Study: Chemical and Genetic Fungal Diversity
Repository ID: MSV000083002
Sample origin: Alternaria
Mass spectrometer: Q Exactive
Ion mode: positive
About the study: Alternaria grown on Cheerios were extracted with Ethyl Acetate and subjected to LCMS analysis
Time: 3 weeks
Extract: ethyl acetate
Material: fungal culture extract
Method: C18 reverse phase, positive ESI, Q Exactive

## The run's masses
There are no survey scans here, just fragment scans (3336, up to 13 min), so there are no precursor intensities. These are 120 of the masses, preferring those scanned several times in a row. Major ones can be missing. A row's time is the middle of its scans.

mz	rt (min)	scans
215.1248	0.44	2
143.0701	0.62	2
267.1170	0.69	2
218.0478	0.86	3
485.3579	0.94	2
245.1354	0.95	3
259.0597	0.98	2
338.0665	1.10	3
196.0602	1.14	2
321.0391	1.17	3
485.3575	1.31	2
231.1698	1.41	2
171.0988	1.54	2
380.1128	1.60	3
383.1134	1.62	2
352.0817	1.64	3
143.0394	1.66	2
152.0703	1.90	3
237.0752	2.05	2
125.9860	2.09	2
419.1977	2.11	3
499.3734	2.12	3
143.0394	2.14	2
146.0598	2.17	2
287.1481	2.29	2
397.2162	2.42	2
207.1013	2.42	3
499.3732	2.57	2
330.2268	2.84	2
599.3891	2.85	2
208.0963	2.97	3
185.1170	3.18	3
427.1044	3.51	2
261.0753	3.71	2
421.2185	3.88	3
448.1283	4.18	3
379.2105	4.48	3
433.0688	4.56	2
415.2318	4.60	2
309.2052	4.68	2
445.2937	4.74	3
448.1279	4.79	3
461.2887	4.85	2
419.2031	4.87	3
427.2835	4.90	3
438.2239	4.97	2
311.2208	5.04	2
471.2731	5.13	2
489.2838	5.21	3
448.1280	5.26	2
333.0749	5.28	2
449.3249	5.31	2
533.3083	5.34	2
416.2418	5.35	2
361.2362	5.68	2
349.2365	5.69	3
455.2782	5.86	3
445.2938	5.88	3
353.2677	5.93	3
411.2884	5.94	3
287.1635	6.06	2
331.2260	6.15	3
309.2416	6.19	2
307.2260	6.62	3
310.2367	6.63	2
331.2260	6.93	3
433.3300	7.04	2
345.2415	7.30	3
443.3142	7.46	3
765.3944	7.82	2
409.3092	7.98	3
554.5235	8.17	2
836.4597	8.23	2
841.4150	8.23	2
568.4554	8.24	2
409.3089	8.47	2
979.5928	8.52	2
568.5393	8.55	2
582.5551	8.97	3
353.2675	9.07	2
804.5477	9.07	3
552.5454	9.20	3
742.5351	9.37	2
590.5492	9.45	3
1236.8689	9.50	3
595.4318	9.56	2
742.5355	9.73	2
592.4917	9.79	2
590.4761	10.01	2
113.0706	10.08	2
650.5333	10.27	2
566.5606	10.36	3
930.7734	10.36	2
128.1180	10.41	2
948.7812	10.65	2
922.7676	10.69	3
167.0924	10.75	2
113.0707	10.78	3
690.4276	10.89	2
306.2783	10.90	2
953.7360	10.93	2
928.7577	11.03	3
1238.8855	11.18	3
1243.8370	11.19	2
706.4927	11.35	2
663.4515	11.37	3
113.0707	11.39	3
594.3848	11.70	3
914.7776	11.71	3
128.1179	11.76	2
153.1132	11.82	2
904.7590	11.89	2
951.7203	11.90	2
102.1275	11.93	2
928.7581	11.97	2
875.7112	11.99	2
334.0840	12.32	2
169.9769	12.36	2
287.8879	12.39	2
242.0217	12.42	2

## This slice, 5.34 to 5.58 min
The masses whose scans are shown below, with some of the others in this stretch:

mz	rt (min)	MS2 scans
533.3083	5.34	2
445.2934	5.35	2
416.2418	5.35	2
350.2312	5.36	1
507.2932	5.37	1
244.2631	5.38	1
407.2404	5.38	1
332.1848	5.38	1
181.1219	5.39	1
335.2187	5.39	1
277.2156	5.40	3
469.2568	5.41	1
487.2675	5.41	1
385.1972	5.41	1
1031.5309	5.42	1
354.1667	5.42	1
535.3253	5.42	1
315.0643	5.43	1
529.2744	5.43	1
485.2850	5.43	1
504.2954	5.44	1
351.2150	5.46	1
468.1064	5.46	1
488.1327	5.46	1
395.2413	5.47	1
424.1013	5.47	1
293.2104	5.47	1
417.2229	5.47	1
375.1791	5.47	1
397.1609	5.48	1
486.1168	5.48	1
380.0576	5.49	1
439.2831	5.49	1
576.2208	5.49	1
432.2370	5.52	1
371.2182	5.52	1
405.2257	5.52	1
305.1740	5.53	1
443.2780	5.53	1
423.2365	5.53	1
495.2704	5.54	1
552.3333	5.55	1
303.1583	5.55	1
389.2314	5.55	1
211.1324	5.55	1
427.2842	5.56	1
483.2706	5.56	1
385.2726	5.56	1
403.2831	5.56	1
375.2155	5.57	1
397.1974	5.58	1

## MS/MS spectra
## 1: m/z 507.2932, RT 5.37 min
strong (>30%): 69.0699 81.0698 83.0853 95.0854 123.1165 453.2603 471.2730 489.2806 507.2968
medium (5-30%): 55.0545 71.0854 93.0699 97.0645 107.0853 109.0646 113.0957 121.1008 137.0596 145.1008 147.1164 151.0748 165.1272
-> Ion formula C28H43O8+; adduct and structure open. (p = 0.99).
Peak assignments: 55.0545 C4H7+; 69.0699 C5H9+; 71.0854 C5H11+; 81.0698 C6H9+; 83.0853 C6H11+; 93.0699 C7H9+; 95.0854 C7H11+; 97.0645 C6H9O+; 107.0853 C8H11+; 109.0646 C7H9O+; 113.0957 C7H13O+; 123.1165 C9H15+; 137.0596 C8H9O2+; 145.1008 C11H13+; 147.1164 C11H15+; 151.0748 C9H11O2+; 165.1272 C11H17O+; 471.2730 C28H39O6+ (loss of 2 H2O); 507.2968 C28H43O8+ (precursor)

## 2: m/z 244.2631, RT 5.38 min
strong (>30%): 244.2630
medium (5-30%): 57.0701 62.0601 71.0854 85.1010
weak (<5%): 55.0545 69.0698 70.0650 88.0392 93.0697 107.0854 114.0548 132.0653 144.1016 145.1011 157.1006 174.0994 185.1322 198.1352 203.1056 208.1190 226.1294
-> Ion C15H34NO+, likely [M+H]+ of C15H33NO; structure open. (p = 0.94).
Candidates for C15H33NO [M+H]+, with the chance of each: 0.15 2-(tridecan-2-ylamino)ethanol, CCCCCCCCCCCC(C)NCCO; 0.85 none of these
Peak assignments: 57.0701 C4H9+; 62.0601 C2H8NO+; 71.0854 C5H11+; 85.1010 C6H13+; 244.2630 C15H34NO+ (precursor)

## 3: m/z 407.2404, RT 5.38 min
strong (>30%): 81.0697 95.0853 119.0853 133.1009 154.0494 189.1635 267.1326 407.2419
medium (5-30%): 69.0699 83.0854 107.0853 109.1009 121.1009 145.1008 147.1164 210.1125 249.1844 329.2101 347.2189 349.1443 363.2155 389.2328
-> Ion C23H35O6+, likely [M+H]+ of C23H34O6; structure open. (p = 0.90).
Peak assignments: 69.0699 C5H9+; 81.0697 C6H9+; 83.0854 C6H11+; 95.0853 C7H11+; 107.0853 C8H11+; 109.1009 C8H13+; 119.0853 C9H11+; 133.1009 C10H13+; 145.1008 C11H13+; 147.1164 C11H15+; 189.1635 C14H21+; 249.1844 C16H25O2+; 329.2101 C21H29O3+ (loss of C2H6O3); 363.2155 C21H31O5+ (loss of C2H4O); 389.2328 C23H33O5+ (loss of H2O); 407.2419 C23H35O6+ (precursor)

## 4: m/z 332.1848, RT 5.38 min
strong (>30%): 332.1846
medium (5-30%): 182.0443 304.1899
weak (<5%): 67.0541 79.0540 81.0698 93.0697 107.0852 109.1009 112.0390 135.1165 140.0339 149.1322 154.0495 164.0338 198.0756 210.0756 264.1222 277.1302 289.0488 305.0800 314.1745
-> Ion formula C19H26NO4+; adduct and structure open. (p = 0.93).
Peak assignments: 67.0541 C5H7+; 79.0540 C6H7+; 81.0698 C6H9+; 93.0697 C7H9+; 107.0852 C8H11+; 109.1009 C8H13+; 112.0390 C5H6NO2+; 135.1165 C10H15+; 140.0339 C6H6NO3+; 149.1322 C11H17+; 154.0495 C7H8NO3+; 164.0338 C8H6NO3+; 182.0443 C8H8NO4+; 198.0756 C9H12NO4+; 210.0756 C10H12NO4+; 264.1222 C14H18NO4+ (loss of C5H8); 277.1302 C15H19NO4+•; 304.1899 C18H26NO3+ (loss of CO); 314.1745 C19H24NO3+ (loss of H2O); 332.1846 C19H26NO4+ (precursor)

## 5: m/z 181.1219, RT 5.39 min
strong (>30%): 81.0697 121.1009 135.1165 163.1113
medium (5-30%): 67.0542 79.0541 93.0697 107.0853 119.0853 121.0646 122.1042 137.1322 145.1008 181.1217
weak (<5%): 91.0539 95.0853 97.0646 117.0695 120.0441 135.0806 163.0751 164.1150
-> Ion C11H17O2+, likely [M+H]+ of C11H16O2; structure open. (p = 0.83).
Peak assignments: 67.0542 C5H7+; 79.0541 C6H7+; 81.0697 C6H9+; 93.0697 C7H9+ (loss of C4H8O2); 95.0853 C7H11+ (loss of C4H6O2); 107.0853 C8H11+ (loss of C3H6O2); 119.0853 C9H11+ (loss of C2H6O2); 121.0646 C8H9O+ (loss of C3H8O); 135.1165 C10H15+ (loss of CH2O2); 137.1322 C10H17+ (loss of CO2); 145.1008 C11H13+ (loss of 2 H2O); 163.1113 C11H15O+ (loss of H2O); 181.1217 C11H17O2+ (precursor)

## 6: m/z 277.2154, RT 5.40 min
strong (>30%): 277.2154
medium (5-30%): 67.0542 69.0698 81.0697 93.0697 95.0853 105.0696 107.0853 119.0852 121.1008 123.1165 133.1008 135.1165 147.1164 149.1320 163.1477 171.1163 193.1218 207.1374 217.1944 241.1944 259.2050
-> Ion formula C18H29O2+; adduct and structure open. (p = 1.00). Likely class: Fatty Acyls.
Peak assignments: 67.0542 C5H7+; 69.0698 C5H9+; 81.0697 C6H9+; 93.0697 C7H9+; 95.0853 C7H11+; 105.0696 C8H9+; 107.0853 C8H11+; 119.0852 C9H11+; 123.1165 C9H15+; 133.1008 C10H13+; 135.1165 C10H15+; 147.1164 C11H15+; 149.1320 C11H17+; 163.1477 C12H19+; 193.1218 C12H17O2+ (loss of C6H12); 207.1374 C13H19O2+ (loss of C5H10); 217.1944 C16H25+ (loss of C2H4O2); 241.1944 C18H25+ (loss of 2 H2O); 259.2050 C18H27O+ (loss of H2O); 277.2154 C18H29O2+ (precursor)

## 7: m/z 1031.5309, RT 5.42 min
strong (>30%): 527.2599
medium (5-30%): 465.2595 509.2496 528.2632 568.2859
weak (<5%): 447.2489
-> Best ion formula, uncertain: C56H80NaO16+. Much of the strong signal is not assigned to this ion.

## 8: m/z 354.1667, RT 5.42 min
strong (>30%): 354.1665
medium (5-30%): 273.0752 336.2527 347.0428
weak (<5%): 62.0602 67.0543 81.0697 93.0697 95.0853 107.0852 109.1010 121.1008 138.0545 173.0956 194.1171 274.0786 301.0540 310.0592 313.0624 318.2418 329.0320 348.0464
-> Best ion formula, uncertain: C19H25NNaO4+.

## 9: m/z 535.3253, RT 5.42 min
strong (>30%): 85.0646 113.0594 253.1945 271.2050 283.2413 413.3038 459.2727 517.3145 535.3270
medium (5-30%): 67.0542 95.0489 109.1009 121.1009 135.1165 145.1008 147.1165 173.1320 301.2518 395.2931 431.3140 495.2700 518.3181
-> Ion formula C30H47O8+; adduct and structure open. (p = 0.99). Likely class: Steroids and steroid derivatives.
Peak assignments: 67.0542 C5H7+; 85.0646 C5H9O+; 95.0489 C6H7O+; 109.1009 C8H13+; 113.0594 C6H9O2+; 135.1165 C10H15+; 145.1008 C11H13+; 147.1165 C11H15+; 173.1320 C13H17+; 253.1945 C19H25+; 271.2050 C19H27O+; 283.2413 C21H31+; 301.2518 C21H33O+; 395.2931 C27H39O2+; 413.3038 C27H41O3+; 431.3140 C27H43O4+; 459.2727 C27H39O6+ (loss of C3H8O2); 517.3145 C30H45O7+ (loss of H2O); 535.3270 C30H47O8+ (precursor)

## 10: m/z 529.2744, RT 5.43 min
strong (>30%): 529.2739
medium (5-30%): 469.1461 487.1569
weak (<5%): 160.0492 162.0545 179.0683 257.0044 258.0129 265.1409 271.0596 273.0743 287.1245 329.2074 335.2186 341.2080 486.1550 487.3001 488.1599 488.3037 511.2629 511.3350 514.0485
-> Best ion formula, uncertain: C28H42NaO8+. A better scan would help confirm this.

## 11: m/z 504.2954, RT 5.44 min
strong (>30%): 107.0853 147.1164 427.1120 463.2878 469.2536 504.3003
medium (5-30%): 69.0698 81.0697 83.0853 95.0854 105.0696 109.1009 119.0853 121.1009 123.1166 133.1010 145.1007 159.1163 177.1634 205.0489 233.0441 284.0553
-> Best ion formula, uncertain: C28H42NO7+. A better scan would help confirm this. (p = 0.76).
Peak assignments: 69.0698 C5H9+; 81.0697 C6H9+; 83.0853 C6H11+; 95.0854 C7H11+; 105.0696 C8H9+; 107.0853 C8H11+; 109.1009 C8H13+; 119.0853 C9H11+; 123.1166 C9H15+; 133.1010 C10H13+; 145.1007 C11H13+; 147.1164 C11H15+; 159.1163 C12H15+; 177.1634 C13H21+; 205.0489 C11H9O4+; 233.0441 C12H9O5+; 504.3003 C28H42NO7+ (precursor)

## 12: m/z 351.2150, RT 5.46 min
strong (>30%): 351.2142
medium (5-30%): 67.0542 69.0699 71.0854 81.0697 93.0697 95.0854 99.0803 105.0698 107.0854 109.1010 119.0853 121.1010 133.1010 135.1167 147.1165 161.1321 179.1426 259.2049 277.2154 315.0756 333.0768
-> Best ion formula, uncertain: C18H32NaO5+. (p = 0.72).
Peak assignments: 67.0542 C5H7+; 69.0699 C5H9+; 71.0854 C5H11+; 81.0697 C6H9+; 93.0697 C7H9+; 95.0854 C7H11+; 99.0803 C6H11O+; 105.0698 C8H9+; 107.0854 C8H11+; 109.1010 C8H13+; 119.0853 C9H11+; 133.1010 C10H13+; 135.1167 C10H15+; 147.1165 C11H15+; 161.1321 C12H17+; 179.1426 C12H19O+; 259.2049 C18H27O+; 277.2154 C18H29O2+; 351.2142 C18H32NaO5+ (precursor)

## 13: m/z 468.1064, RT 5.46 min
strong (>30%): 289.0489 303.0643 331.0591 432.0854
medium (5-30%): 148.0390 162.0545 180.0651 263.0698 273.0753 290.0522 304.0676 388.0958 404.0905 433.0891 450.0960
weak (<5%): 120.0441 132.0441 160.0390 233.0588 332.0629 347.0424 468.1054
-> Ion formula C27H18NO7+; adduct and structure open. (p = 0.93).
Peak assignments: 148.0390 C8H6NO2+; 162.0545 C9H8NO2+; 263.0698 C17H11O3+; 303.0643 C19H11O4+; 331.0591 C20H11O5+; 388.0958 C26H14NO3+ (loss of CH4O4); 404.0905 C26H14NO4+ (loss of CH2O2 + H2O); 432.0854 C27H14NO5+ (loss of 2 H2O); 450.0960 C27H16NO6+ (loss of H2O); 468.1054 C27H18NO7+ (precursor)

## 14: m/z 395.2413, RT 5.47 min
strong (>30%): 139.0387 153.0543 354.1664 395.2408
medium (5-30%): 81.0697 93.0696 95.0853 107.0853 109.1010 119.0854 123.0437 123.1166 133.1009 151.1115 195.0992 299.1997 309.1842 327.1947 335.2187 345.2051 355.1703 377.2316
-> Ion C22H35O6+, likely [M+H]+ of C22H34O6; structure open. (p = 0.89). Likely class: Prenol lipids.
Peak assignments: 81.0697 C6H9+; 93.0696 C7H9+; 95.0853 C7H11+; 107.0853 C8H11+; 109.1010 C8H13+; 119.0854 C9H11+; 123.0437 C7H7O2+; 123.1166 C9H15+; 133.1009 C10H13+; 139.0387 C7H7O3+; 151.1115 C10H15O+; 153.0543 C8H9O3+; 299.1997 C20H27O2+; 309.1842 C21H25O2+; 327.1947 C21H27O3+; 345.2051 C21H29O4+; 377.2316 C22H33O5+ (loss of H2O); 395.2408 C22H35O6+ (precursor)

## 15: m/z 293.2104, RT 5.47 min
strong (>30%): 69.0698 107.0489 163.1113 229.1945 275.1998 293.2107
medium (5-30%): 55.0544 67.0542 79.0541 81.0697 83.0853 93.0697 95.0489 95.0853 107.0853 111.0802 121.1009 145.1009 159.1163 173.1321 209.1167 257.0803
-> Ion formula C18H29O3+; adduct and structure open. (p = 1.00).
Peak assignments: 55.0544 C4H7+; 67.0542 C5H7+; 69.0698 C5H9+; 79.0541 C6H7+; 81.0697 C6H9+; 83.0853 C6H11+; 93.0697 C7H9+; 95.0489 C6H7O+; 95.0853 C7H11+; 107.0489 C7H7O+; 107.0853 C8H11+; 111.0802 C7H11O+; 145.1009 C11H13+; 159.1163 C12H15+; 163.1113 C11H15O+; 173.1321 C13H17+; 209.1167 C12H17O3+ (loss of C6H12); 229.1945 C17H25+ (loss of CH2O2 + H2O); 275.1998 C18H27O2+ (loss of H2O); 293.2107 C18H29O3+ (precursor)

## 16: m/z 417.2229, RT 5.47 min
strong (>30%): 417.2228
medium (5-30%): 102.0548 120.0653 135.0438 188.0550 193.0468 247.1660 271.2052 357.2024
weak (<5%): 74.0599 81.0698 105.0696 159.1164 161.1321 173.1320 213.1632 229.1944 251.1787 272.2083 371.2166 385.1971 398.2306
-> Appears at about the same time as scan 14, and together they fit one molecule, C22H34O6, as [M+H]+ there and [M+Na]+ here. That would make the ion C22H34NaO6+.
Peak assignments: 81.0698 C6H9+; 105.0696 C8H9+; 135.0438 C8H7O2+; 159.1164 C12H15+; 161.1321 C12H17+; 173.1320 C13H17+; 193.0468 C8H10NaO4+; 213.1632 C16H21+; 229.1944 C17H25+; 247.1660 C14H24NaO2+; 251.1787 C19H23+; 271.2052 C19H27O+; 357.2024 C20H30NaO4+ (loss of C2H4O2); 385.1971 C21H30NaO5+ (loss of CH4O); 417.2228 C22H34NaO6+ (precursor)

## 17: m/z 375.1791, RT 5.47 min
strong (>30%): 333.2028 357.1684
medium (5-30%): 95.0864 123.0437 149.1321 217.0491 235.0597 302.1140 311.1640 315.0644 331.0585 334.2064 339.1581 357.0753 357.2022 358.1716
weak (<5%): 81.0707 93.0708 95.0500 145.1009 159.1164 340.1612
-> Ion C21H27O6+, likely [M+H]+ of C21H26O6; structure open. A better scan would help confirm this. (p = 0.84).
Candidates for C21H26O6 [M+H]+, with the chance of each: 0.31 Ganotheaecoloid F, CC1=C(CCC(=CC(=O)c2cc(O)ccc2O)C(=O)O)C(C)(C)C(O)CC1; 0.05 Ganotheaecolumol I, CC(=CCCC(C)=CCCC(=CC(=O)c1cc(O)ccc1O)C(=O)O)CO; 0.05 Cochlearol M, C=C(C)C(O)CCC(C)=CCC=C(CC(=O)c1cc(O)ccc1O)C(=O)O; 0.03 Ganotheaecoloid I, C=C1CCC(O)C(C)(C)C1CCC1=CC(O)(c2cc(O)ccc2O)OC1=O; 0.56 none of these
Peak assignments: 81.0707 C6H9+; 123.0437 C7H7O2+; 149.1321 C11H17+; 159.1164 C12H15+; 217.0491 C12H9O4+; 235.0597 C12H11O5+; 311.1640 C20H23O3+ (loss of CH2O2 + H2O); 339.1581 C21H23O4+ (loss of 2 H2O); 357.1684 C21H25O5+ (loss of H2O)

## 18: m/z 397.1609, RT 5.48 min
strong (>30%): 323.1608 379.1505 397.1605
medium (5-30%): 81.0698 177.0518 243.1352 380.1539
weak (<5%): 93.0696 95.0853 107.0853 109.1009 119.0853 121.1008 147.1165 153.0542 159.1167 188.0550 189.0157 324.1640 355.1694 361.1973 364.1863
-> Appears at about the same time as scan 17, and together they fit one molecule, C21H26O6, as [M+H]+ there and [M+Na]+ here. The ion is then C21H26NaO6+.
Candidates for C21H26O6 [M+Na]+, with the chance of each: 0.16 Ganotheaecoloid F, CC1=C(CCC(=CC(=O)c2cc(O)ccc2O)C(=O)O)C(C)(C)C(O)CC1; 0.05 Cochlearol O, CC1(C)C(O)CC=C2CC(CC(=O)c3cc(O)ccc3O)(C(=O)O)CCC21; 0.79 none of these
Peak assignments: 81.0698 C6H9+; 95.0853 C7H11+; 177.0518 C8H10NaO3+; 243.1352 C14H20NaO2+; 323.1608 C19H24NaO3+ (loss of C2H2O3); 379.1505 C21H24NaO5+ (loss of H2O); 397.1605 C21H26NaO6+ (precursor)

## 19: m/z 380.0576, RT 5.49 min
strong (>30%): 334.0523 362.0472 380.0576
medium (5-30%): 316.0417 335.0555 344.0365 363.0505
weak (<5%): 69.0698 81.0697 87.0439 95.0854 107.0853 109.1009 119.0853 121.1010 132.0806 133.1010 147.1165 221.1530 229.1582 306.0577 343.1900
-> Precursor loses H2O to 362.0472, 2 H2O to 344.0365, CH2O2 to 334.0523, CH2O2 + H2O to 316.0417. Ranked ion formulas (unconfirmed): C14H15NNaO10+ 0.74; C20H14NO5S+ 0.26. If right, neutral C14H15NO10, [M+Na]+. If C14H15NNaO10+: fragment formulas: 362.0472 C14H13NNaO9+, 334.0523 C13H13NNaO8+, 316.0417 C13H11NNaO7+, 306.0577 C12H13NNaO7+, 133.1010 C10H13+, 132.0806 C9H10N+, 119.0853 C9H11+, 109.1009 C8H13+, 107.0853 C8H11+, 95.0854 C7H11+, 87.0439 C4H7O2+, 81.0697 C6H9+, 69.0698 C5H9+.

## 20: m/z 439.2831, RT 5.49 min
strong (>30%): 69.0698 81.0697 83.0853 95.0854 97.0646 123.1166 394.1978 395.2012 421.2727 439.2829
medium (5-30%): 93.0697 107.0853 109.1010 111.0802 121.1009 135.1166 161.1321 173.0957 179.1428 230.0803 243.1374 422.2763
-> Ion formula C28H39O4+; adduct and structure open. (p = 0.96).
Peak assignments: 69.0698 C5H9+; 81.0697 C6H9+; 83.0853 C6H11+; 93.0697 C7H9+; 95.0854 C7H11+; 97.0646 C6H9O+; 107.0853 C8H11+; 109.1010 C8H13+; 111.0802 C7H11O+; 123.1166 C9H15+; 135.1166 C10H15+; 161.1321 C12H17+; 173.0957 C12H13O+; 179.1428 C12H19O+; 243.1374 C16H19O2+; 421.2727 C28H37O3+ (loss of H2O); 439.2829 C28H39O4+ (precursor)

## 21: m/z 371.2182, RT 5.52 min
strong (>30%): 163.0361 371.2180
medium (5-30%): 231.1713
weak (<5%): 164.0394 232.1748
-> Ion C21H32NaO4+, likely [M+Na]+ of C21H32O4; structure open. (p = 0.91).
Candidates for C21H32O4 [M+Na]+, with the chance of each: 0.06 ACTG toxin B, CC(C)=CCC=C(C)C1CCC(C)(O)C1CC1=C(O)CCC(O)C1=O; 0.06 CC(C)=CCCC(C)C1(O)CCC2(C)OC3=C(CC21)C(=O)C(O)CC3; 0.04 Tricycloalternarene I, CC(C)=CCCC(C)(O)C1CCC2(C)OC3=C(CC12)C(=O)C(O)CC3; 0.84 none of these
Peak assignments: 163.0361 C7H8NaO3+; 231.1713 C14H24NaO+; 371.2180 C21H32NaO4+ (precursor)

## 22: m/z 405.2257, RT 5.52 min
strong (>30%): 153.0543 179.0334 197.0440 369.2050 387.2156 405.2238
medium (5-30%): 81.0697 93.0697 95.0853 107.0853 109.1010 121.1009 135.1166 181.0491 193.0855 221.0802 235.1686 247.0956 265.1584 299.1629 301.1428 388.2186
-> Ion formula C23H33O6+; adduct and structure open. (p = 0.99).
Peak assignments: 81.0697 C6H9+; 93.0697 C7H9+; 95.0853 C7H11+; 107.0853 C8H11+; 109.1010 C8H13+; 135.1166 C10H15+; 153.0543 C8H9O3+; 179.0334 C9H7O4+; 181.0491 C9H9O4+; 193.0855 C11H13O3+; 197.0440 C9H9O5+; 221.0802 C12H13O4+; 235.1686 C15H23O2+; 247.0956 C14H15O4+; 299.1629 C19H23O3+; 301.1428 C18H21O4+; 369.2050 C23H29O4+ (loss of 2 H2O); 387.2156 C23H31O5+ (loss of H2O); 405.2238 C23H33O6+ (precursor)

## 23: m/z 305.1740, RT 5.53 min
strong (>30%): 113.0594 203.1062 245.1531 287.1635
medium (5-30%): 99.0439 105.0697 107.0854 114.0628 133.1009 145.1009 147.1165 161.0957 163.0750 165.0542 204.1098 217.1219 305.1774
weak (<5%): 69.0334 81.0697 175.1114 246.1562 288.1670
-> Ion formula C18H25O4+; adduct and structure open. (p = 0.99).
Peak assignments: 69.0334 C4H5O+; 99.0439 C5H7O2+; 105.0697 C8H9+; 107.0854 C8H11+; 113.0594 C6H9O2+; 133.1009 C10H13+; 145.1009 C11H13+; 147.1165 C11H15+; 161.0957 C11H13O+; 163.0750 C10H11O2+; 165.0542 C9H9O3+; 203.1062 C13H15O2+; 217.1219 C14H17O2+ (loss of C4H8O2); 245.1531 C16H21O2+ (loss of C2H4O2); 287.1635 C18H23O3+ (loss of H2O); 305.1774 C18H25O4+ (precursor)

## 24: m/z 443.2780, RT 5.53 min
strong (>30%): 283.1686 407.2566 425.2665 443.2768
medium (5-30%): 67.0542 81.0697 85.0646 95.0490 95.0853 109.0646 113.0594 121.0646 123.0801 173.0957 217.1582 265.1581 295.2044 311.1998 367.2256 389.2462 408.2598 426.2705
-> Ion formula C27H39O5+; adduct and structure open. (p = 1.00).
Peak assignments: 67.0542 C5H7+; 81.0697 C6H9+; 85.0646 C5H9O+; 95.0490 C6H7O+; 95.0853 C7H11+; 109.0646 C7H9O+; 113.0594 C6H9O2+; 121.0646 C8H9O+; 123.0801 C8H11O+; 173.0957 C12H13O+; 217.1582 C15H21O+; 265.1581 C19H21O+; 283.1686 C19H23O2+; 295.2044 C21H27O+; 311.1998 C21H27O2+; 367.2256 C24H31O3+ (loss of C3H8O2); 389.2462 C27H33O2+ (loss of 3 H2O); 407.2566 C27H35O3+ (loss of 2 H2O); 425.2665 C27H37O4+ (loss of H2O); 443.2768 C27H39O5+ (precursor)

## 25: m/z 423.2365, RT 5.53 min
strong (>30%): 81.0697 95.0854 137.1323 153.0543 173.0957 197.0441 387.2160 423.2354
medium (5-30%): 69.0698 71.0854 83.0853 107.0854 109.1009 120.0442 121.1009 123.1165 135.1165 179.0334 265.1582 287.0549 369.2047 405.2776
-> Ion C23H35O7+, likely [M+H]+ of C23H34O7; structure open. (p = 0.74).
Peak assignments: 69.0698 C5H9+; 71.0854 C5H11+; 81.0697 C6H9+; 83.0853 C6H11+; 95.0854 C7H11+; 107.0854 C8H11+; 109.1009 C8H13+; 123.1165 C9H15+; 135.1165 C10H15+; 137.1323 C10H17+; 153.0543 C8H9O3+; 173.0957 C12H13O+; 179.0334 C9H7O4+; 197.0441 C9H9O5+; 369.2047 C23H29O4+ (loss of 3 H2O); 387.2160 C23H31O5+ (loss of 2 H2O); 423.2354 C23H35O7+ (precursor)

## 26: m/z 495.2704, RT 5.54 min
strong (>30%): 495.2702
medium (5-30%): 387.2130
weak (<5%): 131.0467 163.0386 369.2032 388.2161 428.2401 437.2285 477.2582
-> Ion C28H40NaO6+, likely [M+Na]+ of C28H40O6; structure open. (p = 0.95).
Peak assignments: 131.0467 C7H8NaO+; 163.0386 C9H7O3+; 369.2032 C21H30NaO4+; 387.2130 C21H32NaO5+; 437.2285 C25H34NaO5+ (loss of C3H6O); 495.2702 C28H40NaO6+ (precursor)

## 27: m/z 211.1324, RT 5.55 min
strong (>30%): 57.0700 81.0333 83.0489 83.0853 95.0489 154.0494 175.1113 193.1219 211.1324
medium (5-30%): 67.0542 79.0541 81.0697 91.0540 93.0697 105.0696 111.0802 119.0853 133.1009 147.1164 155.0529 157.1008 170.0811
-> Ion formula C12H19O3+; adduct and structure open. (p = 1.00).
Peak assignments: 57.0700 C4H9+; 67.0542 C5H7+; 79.0541 C6H7+; 81.0333 C5H5O+; 81.0697 C6H9+; 83.0489 C5H7O+; 83.0853 C6H11+; 91.0540 C7H7+; 93.0697 C7H9+; 95.0489 C6H7O+; 105.0696 C8H9+; 111.0802 C7H11O+; 119.0853 C9H11+ (loss of C3H8O3); 133.1009 C10H13+ (loss of C2H6O3); 147.1164 C11H15+ (loss of CH2O2 + H2O); 157.1008 C12H13+ (loss of 3 H2O); 175.1113 C12H15O+ (loss of 2 H2O); 193.1219 C12H17O2+ (loss of H2O); 211.1324 C12H19O3+ (precursor)

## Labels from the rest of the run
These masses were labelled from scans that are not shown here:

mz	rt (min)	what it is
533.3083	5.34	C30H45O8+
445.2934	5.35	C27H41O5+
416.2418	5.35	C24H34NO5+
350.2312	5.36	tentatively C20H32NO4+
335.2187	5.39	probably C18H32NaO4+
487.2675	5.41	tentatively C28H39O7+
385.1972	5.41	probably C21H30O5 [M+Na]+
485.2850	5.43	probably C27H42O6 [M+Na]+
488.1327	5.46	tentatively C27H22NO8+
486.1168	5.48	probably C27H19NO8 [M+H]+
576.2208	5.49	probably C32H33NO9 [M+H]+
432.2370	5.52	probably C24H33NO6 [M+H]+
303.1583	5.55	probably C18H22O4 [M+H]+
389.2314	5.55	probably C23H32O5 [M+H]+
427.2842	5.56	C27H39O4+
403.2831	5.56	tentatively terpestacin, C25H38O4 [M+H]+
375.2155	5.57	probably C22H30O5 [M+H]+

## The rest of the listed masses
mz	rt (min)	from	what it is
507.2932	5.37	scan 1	C28H43O8+
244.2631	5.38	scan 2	probably C15H33NO [M+H]+
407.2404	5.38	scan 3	probably C23H34O6 [M+H]+
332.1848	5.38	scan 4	C19H26NO4+
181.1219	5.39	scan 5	probably C11H16O2 [M+H]+
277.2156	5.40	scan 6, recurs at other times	C18H29O2+ (perhaps background, or a peak's tail)
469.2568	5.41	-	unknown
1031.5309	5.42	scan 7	tentatively C56H80NaO16+ (the spectrum may be mixed)
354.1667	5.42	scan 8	tentatively C19H25NNaO4+
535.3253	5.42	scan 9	C30H47O8+
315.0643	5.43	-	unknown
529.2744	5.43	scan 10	tentatively C28H42NaO8+
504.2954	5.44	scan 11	tentatively C28H42NO7+
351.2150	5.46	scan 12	tentatively C18H32NaO5+
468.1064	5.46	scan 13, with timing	probably [M+H-H2O]+ of the molecule that gives 486.1168 (C27H19NO8)
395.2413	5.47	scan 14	probably C22H34O6 [M+H]+
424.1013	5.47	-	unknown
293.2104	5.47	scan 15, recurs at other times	C18H29O3+ (perhaps background, or a peak's tail)
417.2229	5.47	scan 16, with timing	probably [M+Na]+ of the molecule that gives 395.2413 (C22H34O6)
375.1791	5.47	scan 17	probably C21H26O6 [M+H]+
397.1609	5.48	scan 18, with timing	probably [M+Na]+ of the molecule that gives 375.1791 (C21H26O6)
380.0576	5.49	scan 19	unknown
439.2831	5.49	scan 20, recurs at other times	C28H39O4+ (perhaps background, or a peak's tail)
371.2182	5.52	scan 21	probably C21H32O4 [M+Na]+
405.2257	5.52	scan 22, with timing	probably [M+H-H2O]+ of the molecule that gives 423.2365 (C23H34O7)
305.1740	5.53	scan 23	C18H25O4+
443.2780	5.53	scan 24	C27H39O5+
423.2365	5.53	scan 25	probably C23H34O7 [M+H]+
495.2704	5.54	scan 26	probably C28H40O6 [M+Na]+
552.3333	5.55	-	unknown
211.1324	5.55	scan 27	C12H19O3+
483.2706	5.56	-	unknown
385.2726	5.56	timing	probably [M+H-H2O]+ of the molecule that gives 403.2831 (tentatively terpestacin)
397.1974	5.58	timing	probably [M+Na]+ of the molecule that gives 375.2155 (C22H30O5)

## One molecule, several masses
- At 5.47 min, 2 masses probably come from one molecule, C22H34O6: 395.2413 [M+H]+ and 417.2229 [M+Na]+.
- At 5.47 min, 2 masses probably come from one molecule, C21H26O6: 375.1791 [M+H]+ and 397.1609 [M+Na]+.
- At 5.48 min, 2 masses probably come from one molecule, C27H19NO8: 486.1168 [M+H]+ and 468.1064 [M+H-H2O]+.
- At 5.53 min, 2 masses probably come from one molecule, C23H34O7: 423.2365 [M+H]+ and 405.2257 [M+H-H2O]+.
- At 5.56 min, 2 masses probably come from one molecule, tentatively terpestacin (C25H38O4): 403.2831 [M+H]+ and 385.2726 [M+H-H2O]+.
- At 5.57 min, 2 masses probably come from one molecule, C22H30O5: 375.2155 [M+H]+ and 397.1974 [M+Na]+.